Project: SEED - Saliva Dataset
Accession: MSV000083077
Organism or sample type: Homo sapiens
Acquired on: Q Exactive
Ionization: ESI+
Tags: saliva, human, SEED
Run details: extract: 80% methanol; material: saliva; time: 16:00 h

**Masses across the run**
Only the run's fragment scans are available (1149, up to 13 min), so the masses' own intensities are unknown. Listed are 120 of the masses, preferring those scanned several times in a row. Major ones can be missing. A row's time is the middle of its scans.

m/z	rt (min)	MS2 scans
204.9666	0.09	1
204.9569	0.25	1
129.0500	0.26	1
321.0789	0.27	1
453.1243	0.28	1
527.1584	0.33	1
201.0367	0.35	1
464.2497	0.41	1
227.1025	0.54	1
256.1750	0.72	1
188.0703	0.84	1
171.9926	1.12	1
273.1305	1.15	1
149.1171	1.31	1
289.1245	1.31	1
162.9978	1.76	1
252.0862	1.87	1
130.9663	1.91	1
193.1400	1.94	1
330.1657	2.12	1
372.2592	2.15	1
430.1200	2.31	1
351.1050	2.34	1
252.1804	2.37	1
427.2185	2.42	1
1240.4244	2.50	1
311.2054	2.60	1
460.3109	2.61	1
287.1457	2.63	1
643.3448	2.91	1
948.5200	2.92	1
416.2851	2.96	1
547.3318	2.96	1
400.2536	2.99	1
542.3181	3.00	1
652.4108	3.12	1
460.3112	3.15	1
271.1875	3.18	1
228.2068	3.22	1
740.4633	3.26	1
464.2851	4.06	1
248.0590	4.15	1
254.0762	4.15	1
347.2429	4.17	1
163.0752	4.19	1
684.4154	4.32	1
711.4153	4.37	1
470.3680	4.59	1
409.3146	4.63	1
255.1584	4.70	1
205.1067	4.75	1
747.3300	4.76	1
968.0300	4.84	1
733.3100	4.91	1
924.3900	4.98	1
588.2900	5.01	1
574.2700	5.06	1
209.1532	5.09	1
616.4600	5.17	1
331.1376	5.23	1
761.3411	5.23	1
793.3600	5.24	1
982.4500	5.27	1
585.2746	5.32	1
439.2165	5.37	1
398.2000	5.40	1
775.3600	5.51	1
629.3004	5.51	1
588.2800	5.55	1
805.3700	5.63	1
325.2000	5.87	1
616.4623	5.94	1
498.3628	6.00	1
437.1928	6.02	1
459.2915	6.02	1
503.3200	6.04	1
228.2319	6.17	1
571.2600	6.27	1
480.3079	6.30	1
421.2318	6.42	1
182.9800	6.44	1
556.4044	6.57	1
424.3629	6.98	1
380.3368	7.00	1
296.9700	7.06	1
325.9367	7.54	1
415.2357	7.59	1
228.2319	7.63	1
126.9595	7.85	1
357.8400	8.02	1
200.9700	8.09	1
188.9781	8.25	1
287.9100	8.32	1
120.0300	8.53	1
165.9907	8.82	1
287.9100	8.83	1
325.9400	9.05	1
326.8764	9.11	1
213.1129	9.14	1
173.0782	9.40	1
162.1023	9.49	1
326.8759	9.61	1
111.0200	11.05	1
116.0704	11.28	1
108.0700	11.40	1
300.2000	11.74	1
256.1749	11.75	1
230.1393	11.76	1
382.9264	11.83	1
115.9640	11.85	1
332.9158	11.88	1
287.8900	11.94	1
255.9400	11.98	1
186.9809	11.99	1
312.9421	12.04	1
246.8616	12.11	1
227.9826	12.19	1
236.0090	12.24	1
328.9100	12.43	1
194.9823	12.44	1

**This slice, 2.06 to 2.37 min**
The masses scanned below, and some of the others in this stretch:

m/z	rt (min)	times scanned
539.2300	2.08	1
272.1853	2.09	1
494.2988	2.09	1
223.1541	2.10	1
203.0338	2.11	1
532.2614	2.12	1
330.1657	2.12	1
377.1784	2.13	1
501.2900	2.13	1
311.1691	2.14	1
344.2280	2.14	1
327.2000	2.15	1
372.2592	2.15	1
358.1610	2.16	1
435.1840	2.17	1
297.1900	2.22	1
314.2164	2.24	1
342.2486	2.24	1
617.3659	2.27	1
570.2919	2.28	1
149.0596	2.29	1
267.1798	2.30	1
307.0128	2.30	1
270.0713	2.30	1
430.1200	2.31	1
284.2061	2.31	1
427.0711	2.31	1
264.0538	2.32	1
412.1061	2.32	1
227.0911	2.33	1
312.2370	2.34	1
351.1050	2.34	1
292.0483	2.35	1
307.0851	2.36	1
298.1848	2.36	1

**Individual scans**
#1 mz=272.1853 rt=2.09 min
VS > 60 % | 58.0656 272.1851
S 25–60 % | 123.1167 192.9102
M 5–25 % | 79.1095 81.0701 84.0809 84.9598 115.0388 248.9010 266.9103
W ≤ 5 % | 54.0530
C14H26NO4+; most likely C14H25NO4 as [M+H]+. No structure assigned. Estimated probability 0.98.
Fragment ions:
m/z 58.0656 C3H8N+
m/z 81.0701 C6H9+
m/z 84.0809 C5H10N+
m/z 115.0388 C5H7O3+
m/z 123.1167 C9H15+
m/z 272.1851 C14H26NO4+ (precursor)

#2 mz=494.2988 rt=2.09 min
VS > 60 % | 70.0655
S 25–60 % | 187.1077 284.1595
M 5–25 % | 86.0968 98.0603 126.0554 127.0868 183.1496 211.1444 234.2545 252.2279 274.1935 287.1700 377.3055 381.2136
C24H40N5O6+; most likely C24H39N5O6 as [M+H]+. No structure assigned. Estimated probability 0.96. Likely class: Polypeptides.
Fragment ions:
m/z 70.0655 C4H8N+
m/z 86.0968 C5H12N+
m/z 98.0603 C5H8NO+
m/z 126.0554 C6H8NO2+
m/z 127.0868 C6H11N2O+
m/z 183.1496 C10H19N2O+
m/z 187.1077 C8H15N2O3+
m/z 211.1444 C11H19N2O2+
m/z 284.1595 C13H22N3O4+
m/z 381.2136 C18H29N4O5+

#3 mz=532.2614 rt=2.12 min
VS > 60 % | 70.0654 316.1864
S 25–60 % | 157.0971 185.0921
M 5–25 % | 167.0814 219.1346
C22H38N5O10+; most likely C22H37N5O10 as [M+H]+. No structure assigned. Estimated probability 1.00. Likely class: Polypeptides.
Fragment ions:
m/z 70.0654 C4H8N+
m/z 157.0971 C7H13N2O2+
m/z 167.0814 C8H11N2O2+
m/z 185.0921 C8H13N2O3+
m/z 219.1346 C9H19N2O4+
m/z 316.1864 C14H26N3O5+

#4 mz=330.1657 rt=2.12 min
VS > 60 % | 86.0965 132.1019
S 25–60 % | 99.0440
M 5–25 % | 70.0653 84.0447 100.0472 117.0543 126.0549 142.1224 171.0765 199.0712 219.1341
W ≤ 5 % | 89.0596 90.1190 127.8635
C14H24N3O6+; most likely C14H23N3O6 as [M+H]+. No structure assigned. Estimated probability 0.73. Likely class: Carboxylic acids and derivatives.
Fragment ions:
m/z 70.0653 C4H8N+
m/z 84.0447 C4H6NO+
m/z 86.0965 C5H12N+
m/z 89.0596 C4H9O2+
m/z 99.0440 C5H7O2+
m/z 117.0543 C5H9O3+
m/z 126.0549 C6H8NO2+
m/z 132.1019 C6H14NO2+
m/z 142.1224 C8H16NO+
m/z 171.0765 C7H11N2O3+
m/z 199.0712 C8H11N2O4+
m/z 219.1341 C9H19N2O4+
Ranked candidates for C14H23N3O6 [M+H]+:
CC(C)CC(NC(=O)C(CO)NC(=O)C1CCC(=O)N1)C(=O)O (in silico): 0.07
CCC(C)C(NC(=O)C(CO)NC(=O)C1CCC(=O)N1)C(=O)O (in silico): 0.07
something else: 0.86

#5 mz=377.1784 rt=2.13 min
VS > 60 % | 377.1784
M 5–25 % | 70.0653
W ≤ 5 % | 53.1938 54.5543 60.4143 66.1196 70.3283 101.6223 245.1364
Best ion formula, uncertain: C16H26N4NaO5+. Another ion of the same compound would help confirm this. Estimated probability 0.83.
Fragment ions:
m/z 70.0653 C4H8N+
m/z 377.1784 C16H26N4NaO5+ (precursor)

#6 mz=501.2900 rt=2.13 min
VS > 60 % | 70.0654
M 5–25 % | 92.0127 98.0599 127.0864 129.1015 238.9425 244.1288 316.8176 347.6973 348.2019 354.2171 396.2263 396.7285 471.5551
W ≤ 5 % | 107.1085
By mass alone: 127.0864 C6H11N2O+, 98.0599 C5H8NO+, 70.0654 C4H8N+. Possible markers: 70.0654 (proline immonium).

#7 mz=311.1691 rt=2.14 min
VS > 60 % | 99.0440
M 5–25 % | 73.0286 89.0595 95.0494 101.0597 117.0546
C13H27O8+; most likely C13H26O8 as [M+H]+. No structure assigned. Estimated probability 0.85.
Fragment ions:
m/z 73.0286 C3H5O2+
m/z 89.0595 C4H9O2+
m/z 95.0494 C6H7O+
m/z 99.0440 C5H7O2+
m/z 101.0597 C5H9O2+
m/z 117.0546 C5H9O3+
Ranked candidates for C13H26O8 [M+H]+:
O=C(O)CCOCCOCCOCCOCCOCCO: 0.18
O=C(CCOCCOCCOCCOCCO)OCCO (in silico): 0.08
O=C(CCOCCOCCOCCO)OCCOCCO (in silico): 0.03
something else: 0.71

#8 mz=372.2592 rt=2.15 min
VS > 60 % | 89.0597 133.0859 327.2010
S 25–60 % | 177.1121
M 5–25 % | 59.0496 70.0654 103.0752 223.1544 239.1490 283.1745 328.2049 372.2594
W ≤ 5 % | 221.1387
C16H38NO8+; most likely C16H34O8 as [M+NH4]+. No structure assigned. Estimated probability 0.94. Likely class: Organooxygen compounds.
Fragment ions:
m/z 59.0496 C3H7O+
m/z 89.0597 C4H9O2+
m/z 103.0752 C5H11O2+
m/z 133.0859 C6H13O3+
m/z 177.1121 C8H17O4+
m/z 223.1544 C10H23O5+
m/z 239.1490 C10H23O6+
m/z 283.1745 C12H27O7+ (C4H11NO lost)
m/z 327.2010 C14H31O8+ (C2H7N lost)
m/z 372.2594 C16H38NO8+ (precursor)
Ranked candidates for C16H34O8 [M+NH4]+:
CCOCCOCCOCCOCCOCCOCCOCCO: 0.20
something else: 0.80

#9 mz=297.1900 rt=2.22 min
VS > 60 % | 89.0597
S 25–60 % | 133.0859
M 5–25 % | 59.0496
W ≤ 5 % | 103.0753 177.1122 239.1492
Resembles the [M+H]+ spectrum of Tetraethyleneglycol monobutyl ether (CCCCOCCOCCOCCOCCO, m/z 251.1853); the precursor differs by +CH2O2. That gives C13H28O7 ([M+H]+). The link is tentative.
Fragment ions:
m/z 59.0496 C3H7O+
m/z 89.0597 C4H9O2+
m/z 103.0753 C5H11O2+
m/z 133.0859 C6H13O3+
m/z 177.1122 C8H17O4+

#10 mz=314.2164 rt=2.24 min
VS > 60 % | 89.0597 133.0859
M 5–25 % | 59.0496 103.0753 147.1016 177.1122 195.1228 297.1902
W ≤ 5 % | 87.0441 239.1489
Appears at about the same time as scan 9, and the two masses fit one molecule, C13H28O7, as [M+H]+ there and [M+NH4]+ here. That would make the ion C13H32NO7+.
Fragment ions:
m/z 59.0496 C3H7O+
m/z 87.0441 C4H7O2+
m/z 89.0597 C4H9O2+
m/z 103.0753 C5H11O2+
m/z 133.0859 C6H13O3+
m/z 147.1016 C7H15O3+
m/z 195.1228 C8H19O5+
m/z 239.1489 C10H23O6+ (C3H9NO lost)
m/z 297.1902 C13H29O7+ (NH3 lost)

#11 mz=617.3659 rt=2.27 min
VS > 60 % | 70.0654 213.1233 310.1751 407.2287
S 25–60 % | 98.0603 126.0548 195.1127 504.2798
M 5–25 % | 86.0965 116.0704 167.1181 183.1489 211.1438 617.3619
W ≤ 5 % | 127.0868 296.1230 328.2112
C31H49N6O7+; most likely C31H48N6O7 as [M+H]+. No structure assigned. Estimated probability 0.99.
Fragment ions:
m/z 70.0654 C4H8N+
m/z 86.0965 C5H12N+
m/z 98.0603 C5H8NO+
m/z 116.0704 C5H10NO2+
m/z 126.0548 C6H8NO2+
m/z 127.0868 C6H11N2O+
m/z 167.1181 C9H15N2O+
m/z 183.1489 C10H19N2O+
m/z 195.1127 C10H15N2O2+
m/z 211.1438 C11H19N2O2+
m/z 213.1233 C10H17N2O3+
m/z 310.1751 C15H24N3O4+
m/z 328.2112 C17H30NO5+
m/z 407.2287 C20H31N4O5+
m/z 504.2798 C25H38N5O6+
m/z 617.3619 C31H49N6O7+ (precursor)
Ranked candidates for C31H48N6O7 [M+H]+:
CC(C)CC(N)C(=O)N1CCCC1C(=O)N1CCCC1C(=O)N1CCCC1C(=O)N1CCCC1C(=O)N1CCCC1C(=O)O: 0.23
CCC(C)C(N)C(=O)N1CCCC1C(=O)N1CCCC1C(=O)N1CCCC1C(=O)N1CCCC1C(=O)N1CCCC1C(=O)O (in silico): 0.12
something else: 0.65

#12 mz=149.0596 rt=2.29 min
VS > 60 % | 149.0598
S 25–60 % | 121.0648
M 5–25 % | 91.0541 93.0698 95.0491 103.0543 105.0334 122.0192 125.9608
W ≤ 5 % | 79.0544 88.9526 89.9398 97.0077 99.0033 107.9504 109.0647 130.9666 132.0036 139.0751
Ion formula C9H9O2+; adduct and structure open. Estimated probability 1.00.
Fragment ions:
m/z 79.0544 C6H7+ (C3H2O2 lost)
m/z 91.0541 C7H7+ (C2H2O2 lost)
m/z 93.0698 C7H9+ (C2O2 lost)
m/z 95.0491 C6H7O+ (C3H2O lost)
m/z 103.0543 C8H7+ (CH2O2 lost)
m/z 105.0334 C7H5O+ (C2H4O lost)
m/z 121.0648 C8H9O+ (CO lost)
m/z 149.0598 C9H9O2+ (precursor)

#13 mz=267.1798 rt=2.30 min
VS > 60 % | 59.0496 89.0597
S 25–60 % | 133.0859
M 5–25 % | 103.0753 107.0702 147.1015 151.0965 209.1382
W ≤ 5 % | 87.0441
Ion formula C12H27O6+; adduct and structure open. Estimated probability 1.00. Likely class: Organooxygen compounds.
Fragment ions:
m/z 59.0496 C3H7O+
m/z 87.0441 C4H7O2+
m/z 89.0597 C4H9O2+
m/z 103.0753 C5H11O2+
m/z 107.0702 C4H11O3+
m/z 133.0859 C6H13O3+
m/z 147.1015 C7H15O3+
m/z 151.0965 C6H15O4+
m/z 209.1382 C9H21O5+ (C3H6O lost)

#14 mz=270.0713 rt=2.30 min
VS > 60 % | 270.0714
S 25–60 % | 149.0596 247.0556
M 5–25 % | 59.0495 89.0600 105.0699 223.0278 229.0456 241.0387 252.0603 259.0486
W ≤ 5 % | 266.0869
Mass differences fit H2O to 252.0603. By mass alone: 89.0600 C4H9O2+, 59.0495 C3H7O+.

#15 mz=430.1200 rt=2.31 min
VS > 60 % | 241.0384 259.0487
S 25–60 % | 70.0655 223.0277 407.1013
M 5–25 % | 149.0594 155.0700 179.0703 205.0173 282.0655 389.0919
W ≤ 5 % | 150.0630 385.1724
By mass alone: 155.0700 C8H11O3+, 70.0655 C4H8N+. Possible markers: 70.0655 (proline immonium).

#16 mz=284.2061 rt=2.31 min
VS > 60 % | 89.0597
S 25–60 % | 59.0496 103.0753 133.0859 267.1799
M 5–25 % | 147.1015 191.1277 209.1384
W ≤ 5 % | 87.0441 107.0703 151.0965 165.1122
C12H30NO6+; most likely C12H26O6 as [M+NH4]+. No structure assigned. Estimated probability 1.00. Likely class: Organooxygen compounds.
Fragment ions:
m/z 59.0496 C3H7O+
m/z 87.0441 C4H7O2+
m/z 89.0597 C4H9O2+
m/z 103.0753 C5H11O2+
m/z 107.0703 C4H11O3+
m/z 133.0859 C6H13O3+
m/z 147.1015 C7H15O3+
m/z 151.0965 C6H15O4+
m/z 165.1122 C7H17O4+
m/z 191.1277 C9H19O4+
m/z 209.1384 C9H21O5+ (C3H9NO lost)
m/z 267.1799 C12H27O6+ (NH3 lost)
Ranked candidates for C12H26O6 [M+NH4]+:
CC(CO)OCC(C)OCCOCCOCCO (in silico): 0.05
CC(O)COC(C)COCCOCCOCCO (in silico): 0.05
COCCOCCOCCOCCOC(C)CO: 0.03
something else: 0.87

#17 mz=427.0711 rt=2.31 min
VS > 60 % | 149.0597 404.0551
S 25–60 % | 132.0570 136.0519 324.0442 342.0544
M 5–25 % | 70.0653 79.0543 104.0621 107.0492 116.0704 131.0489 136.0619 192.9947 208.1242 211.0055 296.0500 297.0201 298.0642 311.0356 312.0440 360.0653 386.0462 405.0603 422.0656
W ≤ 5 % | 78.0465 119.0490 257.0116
By mass alone: 136.0619 C5H6N5+, 116.0704 C5H10NO2+, 107.0492 C7H7O+, 79.0543 C6H7+, 70.0653 C4H8N+.

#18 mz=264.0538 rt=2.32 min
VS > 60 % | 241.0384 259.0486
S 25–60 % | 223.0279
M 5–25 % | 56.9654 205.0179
Reads as metal adduct ion. Estimated probability 0.55.

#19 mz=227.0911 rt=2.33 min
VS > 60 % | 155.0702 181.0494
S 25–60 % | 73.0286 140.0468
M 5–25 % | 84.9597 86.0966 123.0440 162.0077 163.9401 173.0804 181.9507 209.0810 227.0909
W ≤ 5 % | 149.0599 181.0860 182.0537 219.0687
C11H15O5+; most likely C11H14O5 as [M+H]+. No structure assigned. Estimated probability 1.00. Likely class: Organooxygen compounds.
Fragment ions:
m/z 73.0286 C3H5O2+
m/z 123.0440 C7H7O2+
m/z 140.0468 C7H8O3+•
m/z 149.0599 C9H9O2+ (C2H6O3 lost)
m/z 155.0702 C8H11O3+ (C3H4O2 lost)
m/z 173.0804 C8H13O4+ (C3H2O lost)
m/z 181.0494 C9H9O4+ (C2H6O lost)
m/z 181.0860 C10H13O3+ (CH2O2 lost)
m/z 209.0810 C11H13O4+ (H2O lost)
m/z 227.0909 C11H15O5+ (precursor)
Ranked candidates for C11H14O5 [M+H]+:
COc1cc(C(=O)CCO)cc(OC)c1O: 0.34
3-hydroxy-1-(3-hydroxy-4,5-dimethoxyphenyl)propan-1-one, COc1cc(C(=O)CCO)cc(O)c1OC: 0.04
something else: 0.62

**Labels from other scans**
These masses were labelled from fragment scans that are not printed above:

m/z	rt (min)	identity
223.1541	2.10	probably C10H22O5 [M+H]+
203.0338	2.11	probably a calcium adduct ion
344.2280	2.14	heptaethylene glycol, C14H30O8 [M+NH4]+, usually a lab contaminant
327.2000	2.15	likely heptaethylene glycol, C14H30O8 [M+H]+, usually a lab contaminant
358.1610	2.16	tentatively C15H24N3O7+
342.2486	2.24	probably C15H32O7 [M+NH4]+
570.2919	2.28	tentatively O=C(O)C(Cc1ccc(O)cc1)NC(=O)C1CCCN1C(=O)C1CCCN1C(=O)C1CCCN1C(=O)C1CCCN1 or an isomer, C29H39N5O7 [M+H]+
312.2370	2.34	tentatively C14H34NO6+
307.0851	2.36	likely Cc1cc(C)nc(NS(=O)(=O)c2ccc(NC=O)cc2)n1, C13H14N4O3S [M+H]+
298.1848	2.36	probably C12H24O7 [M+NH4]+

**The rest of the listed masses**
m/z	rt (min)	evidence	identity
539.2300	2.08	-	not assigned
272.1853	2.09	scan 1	probably C14H25NO4 [M+H]+
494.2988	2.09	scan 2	probably C24H39N5O6 [M+H]+
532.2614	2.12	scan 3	probably C22H37N5O10 [M+H]+
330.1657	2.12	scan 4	probably C14H23N3O6 [M+H]+
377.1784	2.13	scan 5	tentatively C16H26N4NaO5+
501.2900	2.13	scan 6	not assigned
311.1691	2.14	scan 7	probably C13H26O8 [M+H]+
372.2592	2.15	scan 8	probably C16H34O8 [M+NH4]+
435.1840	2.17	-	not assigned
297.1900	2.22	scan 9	probably C13H28O7 [M+H]+
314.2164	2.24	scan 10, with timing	probably [M+NH4]+ of the molecule that gives 297.1900 (C13H28O7)
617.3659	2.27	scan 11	probably C31H48N6O7 [M+H]+
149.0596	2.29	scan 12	C9H9O2+
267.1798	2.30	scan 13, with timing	probably [M+H]+ of the molecule that gives 284.2061 (C12H26O6)
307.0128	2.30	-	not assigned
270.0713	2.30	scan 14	not assigned
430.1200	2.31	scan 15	not assigned
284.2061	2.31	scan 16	probably C12H26O6 [M+NH4]+
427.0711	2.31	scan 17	not assigned
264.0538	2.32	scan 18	probably a metal adduct ion
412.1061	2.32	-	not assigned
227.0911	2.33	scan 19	probably C11H14O5 [M+H]+
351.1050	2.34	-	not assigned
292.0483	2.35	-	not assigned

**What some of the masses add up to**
- At 2.22 min, 2 masses probably come from one molecule, C13H28O7: 297.1900 [M+H]+ and 314.2164 [M+NH4]+.
- At 2.31 min, 2 masses probably come from one molecule, C12H26O6: 284.2061 [M+NH4]+ and 267.1798 [M+H]+.